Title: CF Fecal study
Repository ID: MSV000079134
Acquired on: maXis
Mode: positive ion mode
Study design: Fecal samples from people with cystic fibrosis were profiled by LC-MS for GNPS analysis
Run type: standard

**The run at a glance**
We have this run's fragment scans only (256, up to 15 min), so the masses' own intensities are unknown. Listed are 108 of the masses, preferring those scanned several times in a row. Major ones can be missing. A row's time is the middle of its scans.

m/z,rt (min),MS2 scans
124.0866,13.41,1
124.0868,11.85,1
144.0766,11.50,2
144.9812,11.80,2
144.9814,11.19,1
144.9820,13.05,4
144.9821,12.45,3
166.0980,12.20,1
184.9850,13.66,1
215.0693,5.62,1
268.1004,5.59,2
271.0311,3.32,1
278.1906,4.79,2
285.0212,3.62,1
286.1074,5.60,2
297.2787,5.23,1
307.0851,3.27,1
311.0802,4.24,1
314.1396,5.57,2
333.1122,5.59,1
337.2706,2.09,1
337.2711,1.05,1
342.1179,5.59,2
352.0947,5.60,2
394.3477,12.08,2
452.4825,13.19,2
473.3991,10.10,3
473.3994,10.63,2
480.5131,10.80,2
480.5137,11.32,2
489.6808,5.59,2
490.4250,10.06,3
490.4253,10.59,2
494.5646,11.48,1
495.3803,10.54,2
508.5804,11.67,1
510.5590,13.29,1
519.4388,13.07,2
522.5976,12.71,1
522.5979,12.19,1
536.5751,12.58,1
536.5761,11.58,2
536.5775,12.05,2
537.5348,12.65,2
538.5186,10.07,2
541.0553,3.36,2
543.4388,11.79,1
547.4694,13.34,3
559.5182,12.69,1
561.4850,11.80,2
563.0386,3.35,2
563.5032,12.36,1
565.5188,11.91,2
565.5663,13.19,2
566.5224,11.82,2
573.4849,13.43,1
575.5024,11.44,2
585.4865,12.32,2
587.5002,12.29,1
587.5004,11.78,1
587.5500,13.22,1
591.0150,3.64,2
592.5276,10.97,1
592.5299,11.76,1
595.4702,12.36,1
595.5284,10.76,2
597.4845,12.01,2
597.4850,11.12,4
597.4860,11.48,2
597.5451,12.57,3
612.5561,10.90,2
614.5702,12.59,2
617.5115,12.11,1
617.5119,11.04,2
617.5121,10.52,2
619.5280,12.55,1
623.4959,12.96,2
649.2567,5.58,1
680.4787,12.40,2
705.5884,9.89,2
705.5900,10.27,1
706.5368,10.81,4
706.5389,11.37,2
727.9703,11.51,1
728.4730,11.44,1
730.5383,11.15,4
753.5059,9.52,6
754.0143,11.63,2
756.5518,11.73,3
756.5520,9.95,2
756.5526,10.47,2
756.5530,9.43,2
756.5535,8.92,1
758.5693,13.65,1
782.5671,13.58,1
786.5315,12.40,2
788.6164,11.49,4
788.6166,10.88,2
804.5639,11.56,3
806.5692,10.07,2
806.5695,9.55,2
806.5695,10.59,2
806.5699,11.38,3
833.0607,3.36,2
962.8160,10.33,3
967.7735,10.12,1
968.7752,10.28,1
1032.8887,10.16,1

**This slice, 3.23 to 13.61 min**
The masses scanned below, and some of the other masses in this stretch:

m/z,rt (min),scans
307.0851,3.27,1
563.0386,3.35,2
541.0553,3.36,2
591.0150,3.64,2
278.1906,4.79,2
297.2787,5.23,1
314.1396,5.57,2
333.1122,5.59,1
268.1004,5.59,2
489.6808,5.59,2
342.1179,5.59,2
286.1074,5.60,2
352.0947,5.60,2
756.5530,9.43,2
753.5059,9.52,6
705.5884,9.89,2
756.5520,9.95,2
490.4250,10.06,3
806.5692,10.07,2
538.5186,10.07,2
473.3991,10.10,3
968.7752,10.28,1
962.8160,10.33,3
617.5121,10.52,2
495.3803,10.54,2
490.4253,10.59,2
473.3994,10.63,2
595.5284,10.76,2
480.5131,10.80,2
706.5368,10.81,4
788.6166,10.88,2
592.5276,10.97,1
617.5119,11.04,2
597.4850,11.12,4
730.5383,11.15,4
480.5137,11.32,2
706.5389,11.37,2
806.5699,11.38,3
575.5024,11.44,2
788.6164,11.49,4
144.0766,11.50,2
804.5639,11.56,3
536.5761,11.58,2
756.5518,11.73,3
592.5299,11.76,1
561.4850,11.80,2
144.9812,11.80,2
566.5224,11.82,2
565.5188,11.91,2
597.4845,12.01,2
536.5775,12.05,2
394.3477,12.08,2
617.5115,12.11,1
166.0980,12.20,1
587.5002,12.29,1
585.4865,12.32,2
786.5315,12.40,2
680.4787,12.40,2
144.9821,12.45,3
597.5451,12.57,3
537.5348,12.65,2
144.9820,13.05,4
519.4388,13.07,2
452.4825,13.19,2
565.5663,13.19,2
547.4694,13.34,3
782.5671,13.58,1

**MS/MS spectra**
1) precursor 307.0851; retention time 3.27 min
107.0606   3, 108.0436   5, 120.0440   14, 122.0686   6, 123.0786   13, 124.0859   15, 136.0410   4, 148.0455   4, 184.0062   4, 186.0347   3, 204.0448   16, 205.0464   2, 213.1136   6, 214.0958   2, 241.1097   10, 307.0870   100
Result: [M+H]+ of C13H14N4O3S, probably Cc1cc(C)nc(NS(=O)(=O)c2ccc(NC=O)cc2)n1. Confidence 0.71. Likely class: Benzene and substituted derivatives.
Annotated peaks: 307.0870 precursor; 213.1136 C12H13N4+ (CH2O3S lost); 204.0448 C6H10N3O3S+ (C7H5N lost); 186.0347 C8H10O3S+•; 184.0062 C7H6NO3S+ (*S(=O)(=O)c1ccc(NC=O)cc1); 124.0859 C6H10N3+ (*Nc1nc(C)cc(C)n1); 123.0786 C6H9N3+•; 120.0440 C7H6NO+ (*c1ccc(NC=O)cc1); 108.0436 C6H6NO+ (C7H9N3O2S lost); 107.0606 C6H7N2+ (*c1nc(C)cc(C)n1)
Candidates for C13H14N4O3S [M+H]+, with the chance of each: 71% Cc1cc(C)nc(NS(=O)(=O)c2ccc(NC=O)cc2)n1; 29% something else

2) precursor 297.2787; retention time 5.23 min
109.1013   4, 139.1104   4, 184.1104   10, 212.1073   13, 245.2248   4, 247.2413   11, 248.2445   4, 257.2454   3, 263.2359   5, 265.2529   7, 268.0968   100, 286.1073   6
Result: Tentative composition C19H37O2+. Much of the strong signal is not assigned to this ion.

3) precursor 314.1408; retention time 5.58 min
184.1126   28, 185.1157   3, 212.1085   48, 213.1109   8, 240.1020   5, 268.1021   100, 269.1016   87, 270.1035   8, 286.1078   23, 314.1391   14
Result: Tentative composition C18H20NO4+. A better scan would help confirm this. Much of the strong signal is not assigned to this ion.

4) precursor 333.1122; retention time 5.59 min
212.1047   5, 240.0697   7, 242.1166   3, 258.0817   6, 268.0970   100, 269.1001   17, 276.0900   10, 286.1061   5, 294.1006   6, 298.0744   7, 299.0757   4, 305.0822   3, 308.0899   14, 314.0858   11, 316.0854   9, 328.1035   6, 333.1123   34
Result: Reads as metal adduct ion. Confidence 0.62.

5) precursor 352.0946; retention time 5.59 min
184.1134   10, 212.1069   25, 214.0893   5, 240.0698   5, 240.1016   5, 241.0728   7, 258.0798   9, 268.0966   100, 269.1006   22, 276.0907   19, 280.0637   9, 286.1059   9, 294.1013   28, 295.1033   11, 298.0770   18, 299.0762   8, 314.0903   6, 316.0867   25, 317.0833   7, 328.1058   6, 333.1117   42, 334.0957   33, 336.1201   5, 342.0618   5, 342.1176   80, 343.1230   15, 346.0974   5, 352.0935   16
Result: [M+K]+ of C18H19NO4, probably Coumarin 314, CCOC(=O)c1cc2cc3c4c(c2oc1=O)CCCN4CCC3. Much of the strong signal is not assigned to this ion.

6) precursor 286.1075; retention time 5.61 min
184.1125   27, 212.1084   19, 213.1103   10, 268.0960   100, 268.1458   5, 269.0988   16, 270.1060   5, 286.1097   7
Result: [M+H]+ of C16H15NO4, probably Coumarin 343, O=C(O)c1cc2cc3c4c(c2oc1=O)CCCN4CCC3. Confidence 0.82. Likely class: Coumarins and derivatives.
Annotated peaks: 286.1097 precursor; 268.0960 C16H14NO3+ (H2O lost); 184.1125 C13H14N+ (C3H2O4 lost)
Candidates for C16H15NO4 [M+H]+, with the chance of each: 82% Coumarin 343, O=C(O)c1cc2cc3c4c(c2oc1=O)CCCN4CCC3; 18% something else

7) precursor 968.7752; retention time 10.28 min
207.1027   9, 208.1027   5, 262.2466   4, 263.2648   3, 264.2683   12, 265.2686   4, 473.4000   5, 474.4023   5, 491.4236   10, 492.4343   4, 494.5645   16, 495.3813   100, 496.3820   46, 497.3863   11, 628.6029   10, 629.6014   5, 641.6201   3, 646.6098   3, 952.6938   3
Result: Tentative composition C62H104NaO6+. What was isolated is the M+1 isotope of that ion. Confidence 0.58.

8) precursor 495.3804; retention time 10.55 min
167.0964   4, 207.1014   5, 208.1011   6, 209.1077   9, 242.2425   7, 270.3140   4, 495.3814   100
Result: The ion is C31H52NaO3+. Another ion of the same compound would help confirm this.

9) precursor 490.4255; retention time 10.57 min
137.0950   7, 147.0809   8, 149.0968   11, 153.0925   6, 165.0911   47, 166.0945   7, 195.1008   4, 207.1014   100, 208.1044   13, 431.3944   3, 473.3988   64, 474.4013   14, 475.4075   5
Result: [M+NH4]+ of C31H52O3. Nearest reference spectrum alpha-TOCHOPHERYL ACETATE, C(CCC(C)CCCC(C)CCCC(C)C)C1(C)CCc2c(C)c(OC(C)=O)c(C)c(C)c2O1; the fit is partial, so an isomer is as likely. The spectrum does not place double bonds or branches. Compound class: Lipids and lipid-like molecules > Prenol lipids.
Annotated peaks: 207.1014 C12H15O3+; 195.1008 C11H15O3+; 165.0911 C10H13O2+; 149.0968 C10H13O+; 147.0809 C10H11O+

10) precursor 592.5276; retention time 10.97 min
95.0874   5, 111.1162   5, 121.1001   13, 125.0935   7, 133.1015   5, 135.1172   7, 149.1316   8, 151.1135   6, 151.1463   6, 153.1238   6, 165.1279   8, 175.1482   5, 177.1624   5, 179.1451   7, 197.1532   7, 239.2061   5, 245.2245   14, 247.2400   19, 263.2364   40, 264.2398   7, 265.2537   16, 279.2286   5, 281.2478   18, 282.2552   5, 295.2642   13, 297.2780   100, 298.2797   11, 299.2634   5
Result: By mass alone: 165.1279 C11H17O+, 149.1316 C11H17+, 135.1172 C10H15+, 111.1162 C8H15+. No formula scored well. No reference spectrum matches.

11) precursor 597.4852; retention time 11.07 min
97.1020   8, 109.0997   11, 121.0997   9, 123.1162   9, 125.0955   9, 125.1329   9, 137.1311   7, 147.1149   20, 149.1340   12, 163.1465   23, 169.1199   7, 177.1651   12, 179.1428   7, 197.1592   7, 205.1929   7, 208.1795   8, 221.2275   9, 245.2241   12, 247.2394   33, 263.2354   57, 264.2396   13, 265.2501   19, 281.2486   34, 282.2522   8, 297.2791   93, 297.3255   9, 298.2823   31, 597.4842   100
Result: By mass alone: 125.1329 C9H17+, 123.1162 C9H15+, 97.1020 C7H13+. No formula scored well. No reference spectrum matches.

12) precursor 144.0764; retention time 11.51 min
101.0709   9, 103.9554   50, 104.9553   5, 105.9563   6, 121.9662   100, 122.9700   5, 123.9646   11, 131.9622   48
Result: Reads as inorganic or metal-containing ion. Confidence 0.80.

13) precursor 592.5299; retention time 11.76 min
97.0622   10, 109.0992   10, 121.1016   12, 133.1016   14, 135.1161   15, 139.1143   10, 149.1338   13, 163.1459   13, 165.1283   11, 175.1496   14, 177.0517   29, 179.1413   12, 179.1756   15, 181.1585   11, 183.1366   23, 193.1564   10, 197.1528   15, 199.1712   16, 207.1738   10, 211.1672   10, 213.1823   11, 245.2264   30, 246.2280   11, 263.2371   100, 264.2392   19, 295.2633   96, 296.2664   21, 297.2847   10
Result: Tentatively CCCCCC=CCC=CCCCCCCCC(=O)OC(CC=CCCCCCCCC(=O)OC)CCCCCC or a related isomer (C37H66O4, [M+NH4]+). Confidence 0.51.
Annotated peaks: 295.2633 C19H35O2+; 263.2371 C18H31O+; 245.2264 C18H29+; 207.1738 C14H23O+; 197.1528 C12H21O2+; 181.1585 C12H21O+; 135.1161 C10H15+; 133.1016 C10H13+; 121.1016 C9H13+
Candidates for C37H66O4 [M+NH4]+, with the chance of each: 24% CCCCCC=CCC=CCCCCCCCC(=O)OC(CC=CCCCCCCCC(=O)OC)CCCCCC; 5% 8-[(9Z,12Z)-octadeca-9,12-dienoyl]oxynonadec-9-enoic acid, CCCCCC=CCC=CCCCCCCCC(=O)OC(C=CCCCCCCCCC)CCCCCCC(=O)O; 4% CCCCCC=CCC=CCCCCCCCC(=O)OC(CCCCCCC=CCCCCCCCC)C(=O)OC; 67% something else

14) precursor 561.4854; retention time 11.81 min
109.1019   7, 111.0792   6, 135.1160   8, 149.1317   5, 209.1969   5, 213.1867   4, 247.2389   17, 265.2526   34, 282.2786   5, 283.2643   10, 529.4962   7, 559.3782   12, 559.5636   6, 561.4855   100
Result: Tentative composition C34H66NaO4+.
Annotated peaks: 561.4855 precursor; 283.2643 C18H35O2+; 265.2526 C18H33O+; 149.1317 C11H17+; 135.1160 C10H15+; 109.1019 C8H13+

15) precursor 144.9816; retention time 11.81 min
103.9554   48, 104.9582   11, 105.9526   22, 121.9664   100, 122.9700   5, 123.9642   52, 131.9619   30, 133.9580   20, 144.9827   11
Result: Reads as inorganic or metal-containing ion. Confidence 0.80.

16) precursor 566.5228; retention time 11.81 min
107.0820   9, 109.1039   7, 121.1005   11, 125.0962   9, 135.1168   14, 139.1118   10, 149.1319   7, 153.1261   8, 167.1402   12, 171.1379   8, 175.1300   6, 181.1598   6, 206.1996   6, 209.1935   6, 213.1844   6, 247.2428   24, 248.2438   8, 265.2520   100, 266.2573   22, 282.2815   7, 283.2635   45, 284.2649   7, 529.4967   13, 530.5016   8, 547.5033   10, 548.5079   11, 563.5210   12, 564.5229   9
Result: Tentative composition C36H69O4+. What was isolated is the M+1 isotope of that ion. Confidence 0.69.

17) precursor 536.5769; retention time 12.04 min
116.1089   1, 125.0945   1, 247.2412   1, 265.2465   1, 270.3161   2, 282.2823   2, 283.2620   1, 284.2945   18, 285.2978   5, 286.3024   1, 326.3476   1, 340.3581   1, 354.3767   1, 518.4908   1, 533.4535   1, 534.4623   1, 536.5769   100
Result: Tentatively N-octadecyloctadecanamide, CCCCCCCCCCCCCCCCCCNC(=O)CCCCCCCCCCCCCCCCC or a related isomer (C36H73NO, [M+H]+). A better scan would help confirm this. Confidence 0.50.
Annotated peaks: 536.5769 precursor; 340.3581 C22H46NO+ (C14H28 lost); 284.2945 C18H38NO+; 270.3161 C18H40N+; 247.2412 C18H31+
Candidates for C36H73NO [M+H]+, with the chance of each: 31% N-octadecyloctadecanamide, CCCCCCCCCCCCCCCCCCNC(=O)CCCCCCCCCCCCCCCCC; 5% 16-methyl-N-(16-methylheptadecyl)heptadecanamide, CC(C)CCCCCCCCCCCCCCCNC(=O)CCCCCCCCCCCCCCC(C)C; 64% something else

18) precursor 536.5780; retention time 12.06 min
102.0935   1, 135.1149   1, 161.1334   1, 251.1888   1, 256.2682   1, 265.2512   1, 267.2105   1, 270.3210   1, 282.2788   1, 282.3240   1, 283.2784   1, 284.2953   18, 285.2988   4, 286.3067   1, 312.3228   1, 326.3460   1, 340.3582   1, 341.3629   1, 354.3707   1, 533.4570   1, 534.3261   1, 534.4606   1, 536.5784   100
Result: Tentatively N-octadecyloctadecanamide, CCCCCCCCCCCCCCCCCCNC(=O)CCCCCCCCCCCCCCCCC or a related isomer (C36H73NO, [M+H]+). A better scan would help confirm this. Confidence 0.52.
Annotated peaks: 536.5784 precursor; 354.3707 C23H48NO+ (C13H26 lost); 340.3582 C22H46NO+ (C14H28 lost); 284.2953 C18H38NO+; 282.2788 C18H36NO+; 265.2512 C18H33O+

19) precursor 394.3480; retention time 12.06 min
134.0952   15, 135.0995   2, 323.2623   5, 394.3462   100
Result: The ion is C28H44N+. A better scan would help confirm this.

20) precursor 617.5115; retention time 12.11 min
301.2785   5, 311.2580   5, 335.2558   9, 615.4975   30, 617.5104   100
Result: Tentative composition C37H70NaO5+.

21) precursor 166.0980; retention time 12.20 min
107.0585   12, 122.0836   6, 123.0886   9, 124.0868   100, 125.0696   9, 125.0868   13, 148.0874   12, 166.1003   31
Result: Likely formula C8H11N3O ([M+H]+, ion C8H12N3O+). Confidence 0.83.
Annotated peaks: 148.0874 C8H10N3+ (H2O lost); 124.0868 C6H10N3+ (C2H2O lost)
Candidates for C8H11N3O [M+H]+, with the chance of each: 6% N-(2,4-diaminophenyl)acetamide, CC(=O)Nc1ccc(N)cc1N; 5% CC(=O)Nc1ccc(C)c(N)n1 (in silico); 4% CC(=O)Nc1nc(N)ccc1C (in silico); 4% CC(=O)Nc1cc(C)cc(N)n1 (in silico); 81% something else

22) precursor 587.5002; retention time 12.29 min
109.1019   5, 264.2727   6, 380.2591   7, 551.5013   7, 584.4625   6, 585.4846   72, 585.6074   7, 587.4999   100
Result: Tentative composition C36H68NaO4+.

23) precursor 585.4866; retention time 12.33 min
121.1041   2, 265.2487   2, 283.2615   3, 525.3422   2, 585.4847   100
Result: Tentative composition C36H66NaO4+. Another ion of the same compound would help confirm this. Confidence 0.69.
Annotated peaks: 585.4847 precursor; 283.2615 C18H35O2+; 265.2487 C16H34NaO+

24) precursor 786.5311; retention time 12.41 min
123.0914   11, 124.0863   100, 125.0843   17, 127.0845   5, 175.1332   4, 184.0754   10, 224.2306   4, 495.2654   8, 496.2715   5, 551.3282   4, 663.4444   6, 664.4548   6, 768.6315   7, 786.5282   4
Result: By mass alone: 124.0863 C6H10N3+, 123.0914 C7H11N2+. No formula scored well. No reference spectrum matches.

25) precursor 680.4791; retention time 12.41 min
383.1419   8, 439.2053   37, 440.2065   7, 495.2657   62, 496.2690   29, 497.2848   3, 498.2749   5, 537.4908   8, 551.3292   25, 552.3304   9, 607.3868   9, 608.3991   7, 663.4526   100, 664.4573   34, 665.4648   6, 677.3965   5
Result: [M+NH4]+ of C42H63O4P, probably Tris(2,4-di-tert-butylphenyl)phosphate, CC(C)(C)c1ccc(OP(=O)(Oc2ccc(C(C)(C)C)cc2C(C)(C)C)Oc2ccc(C(C)(C)C)cc2C(C)(C)C)c(C(C)(C)C)c1. Confidence 0.84.
Annotated peaks: 663.4526 C42H64O4P+ (NH3 lost); 607.3868 C38H56O4P+ (C4H11N lost); 551.3292 C34H48O4P+ (C8H19N lost); 495.2657 C30H40O4P+ (C12H27N lost); 439.2053 C26H32O4P+; 383.1419 C22H24O4P+
Candidates for C42H63O4P [M+NH4]+, with the chance of each: 84% Tris(2,4-di-tert-butylphenyl)phosphate, CC(C)(C)c1ccc(OP(=O)(Oc2ccc(C(C)(C)C)cc2C(C)(C)C)Oc2ccc(C(C)(C)C)cc2C(C)(C)C)c(C(C)(C)C)c1; 16% something else

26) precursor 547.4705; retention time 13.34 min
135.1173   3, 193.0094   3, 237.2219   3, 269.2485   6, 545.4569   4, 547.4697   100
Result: Tentative composition C33H64NaO4+. Another ion of the same compound would help confirm this. Confidence 0.56.
Annotated peaks: 547.4697 precursor; 269.2485 C17H33O2+; 237.2219 C16H29O+; 135.1173 C10H15+

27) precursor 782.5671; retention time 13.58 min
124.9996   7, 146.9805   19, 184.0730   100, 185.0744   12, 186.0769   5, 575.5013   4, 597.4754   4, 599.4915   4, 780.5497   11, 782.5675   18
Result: Tentative composition C44H81NO8P+. Confidence 0.70. Likely class: Glycerophospholipids.
Annotated peaks: 782.5675 precursor; 575.5013 C37H67O4+; 184.0730 C5H15NO4P+; 124.9996 C2H6O4P+

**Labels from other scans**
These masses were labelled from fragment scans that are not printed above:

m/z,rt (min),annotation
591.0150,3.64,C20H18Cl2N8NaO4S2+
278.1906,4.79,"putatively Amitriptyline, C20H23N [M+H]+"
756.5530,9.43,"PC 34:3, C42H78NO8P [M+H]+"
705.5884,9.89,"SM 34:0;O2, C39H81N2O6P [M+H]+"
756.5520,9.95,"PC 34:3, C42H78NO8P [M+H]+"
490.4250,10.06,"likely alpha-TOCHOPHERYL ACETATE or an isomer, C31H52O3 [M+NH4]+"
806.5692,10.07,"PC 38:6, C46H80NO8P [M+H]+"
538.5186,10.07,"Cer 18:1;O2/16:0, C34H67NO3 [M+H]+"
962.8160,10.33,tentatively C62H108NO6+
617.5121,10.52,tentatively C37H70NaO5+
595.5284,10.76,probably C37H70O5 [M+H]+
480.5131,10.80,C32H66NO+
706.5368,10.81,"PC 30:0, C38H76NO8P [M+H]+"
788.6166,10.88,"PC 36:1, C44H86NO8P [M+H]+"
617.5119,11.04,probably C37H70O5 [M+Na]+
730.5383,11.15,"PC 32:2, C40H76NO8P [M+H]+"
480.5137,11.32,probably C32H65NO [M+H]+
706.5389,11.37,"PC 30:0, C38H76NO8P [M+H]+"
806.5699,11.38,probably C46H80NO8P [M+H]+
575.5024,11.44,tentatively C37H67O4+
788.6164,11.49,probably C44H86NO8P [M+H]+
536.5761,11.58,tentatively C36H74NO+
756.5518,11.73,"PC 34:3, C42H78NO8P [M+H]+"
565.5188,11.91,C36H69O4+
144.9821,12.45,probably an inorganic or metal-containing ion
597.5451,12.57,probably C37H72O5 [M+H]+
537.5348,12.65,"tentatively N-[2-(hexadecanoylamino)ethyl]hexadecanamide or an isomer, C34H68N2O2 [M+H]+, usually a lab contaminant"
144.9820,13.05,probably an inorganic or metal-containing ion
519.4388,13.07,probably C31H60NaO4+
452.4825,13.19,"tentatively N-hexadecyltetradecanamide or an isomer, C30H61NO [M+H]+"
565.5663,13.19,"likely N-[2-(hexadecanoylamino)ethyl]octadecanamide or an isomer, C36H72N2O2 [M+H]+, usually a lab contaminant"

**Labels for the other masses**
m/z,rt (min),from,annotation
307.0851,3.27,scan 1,"likely Cc1cc(C)nc(NS(=O)(=O)c2ccc(NC=O)cc2)n1, C13H14N4O3S [M+H]+"
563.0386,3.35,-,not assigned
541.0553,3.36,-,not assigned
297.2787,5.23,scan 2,tentatively C19H37O2+ (the spectrum may be mixed)
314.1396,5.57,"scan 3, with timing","probably [M+H]+ of the molecule that gives 352.0947 (likely Coumarin 314), usually a lab contaminant"
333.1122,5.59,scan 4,probably a metal adduct ion
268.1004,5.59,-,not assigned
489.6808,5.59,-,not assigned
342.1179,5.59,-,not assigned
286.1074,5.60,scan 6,"likely Coumarin 343, C16H15NO4 [M+H]+, usually a lab contaminant"
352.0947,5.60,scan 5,"likely Coumarin 314, C18H19NO4 [M+K]+ (the spectrum may be mixed), usually a lab contaminant"
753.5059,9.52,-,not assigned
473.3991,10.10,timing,probably [M+H]+ of the molecule that gives 490.4250 (likely alpha-TOCHOPHERYL ACETATE or an isomer)
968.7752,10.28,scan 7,perhaps an isotope peak of C62H104NaO6+
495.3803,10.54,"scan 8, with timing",probably [M+Na]+ of the molecule that gives 490.4253 (tentatively alpha-TOCHOPHERYL ACETATE or an isomer)
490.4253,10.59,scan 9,"tentatively alpha-TOCHOPHERYL ACETATE or an isomer, C31H52O3 [M+NH4]+"
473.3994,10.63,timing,probably [M+H]+ of the molecule that gives 490.4253 (tentatively alpha-TOCHOPHERYL ACETATE or an isomer)
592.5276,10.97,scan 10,not assigned
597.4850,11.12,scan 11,not assigned
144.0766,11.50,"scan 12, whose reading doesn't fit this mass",not assigned
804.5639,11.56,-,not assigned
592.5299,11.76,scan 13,"tentatively CCCCCC=CCC=CCCCCCCCC(=O)OC(CC=CCCCCCCCC(=O)OC)CCCCCC or an isomer, C37H66O4 [M+NH4]+"
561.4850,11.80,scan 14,tentatively C34H66NaO4+
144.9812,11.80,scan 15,probably an inorganic or metal-containing ion
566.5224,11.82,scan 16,perhaps an isotope peak of C36H69O4+
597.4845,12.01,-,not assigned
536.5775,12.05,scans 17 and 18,"tentatively N-octadecyloctadecanamide or an isomer, C36H73NO [M+H]+, usually a lab contaminant"
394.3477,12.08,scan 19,probably C28H44N+
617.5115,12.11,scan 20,tentatively C37H70NaO5+
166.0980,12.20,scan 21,probably C8H11N3O [M+H]+
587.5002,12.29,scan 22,tentatively C36H68NaO4+
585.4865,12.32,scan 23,tentatively C36H66NaO4+
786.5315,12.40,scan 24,not assigned
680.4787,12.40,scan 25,"likely Tris(2,4-di-tert-butylphenyl)phosphate, C42H63O4P [M+NH4]+, usually a lab contaminant"
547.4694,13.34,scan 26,tentatively C33H64NaO4+
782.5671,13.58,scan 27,tentatively C44H81NO8P+

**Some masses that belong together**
- At 5.60 min, 2 masses probably come from one molecule, likely Coumarin 314 (C18H19NO4), usually a lab contaminant: 352.0947 [M+K]+ and 314.1396 [M+H]+.
- At 10.06 min, 2 masses probably come from one molecule, likely alpha-TOCHOPHERYL ACETATE or an isomer (C31H52O3): 490.4250 [M+NH4]+ and 473.3991 [M+H]+.
- At 10.59 min, 3 masses probably come from one molecule, tentatively alpha-TOCHOPHERYL ACETATE or an isomer (C31H52O3): 490.4253 [M+NH4]+, 473.3994 [M+H]+ and 495.3803 [M+Na]+.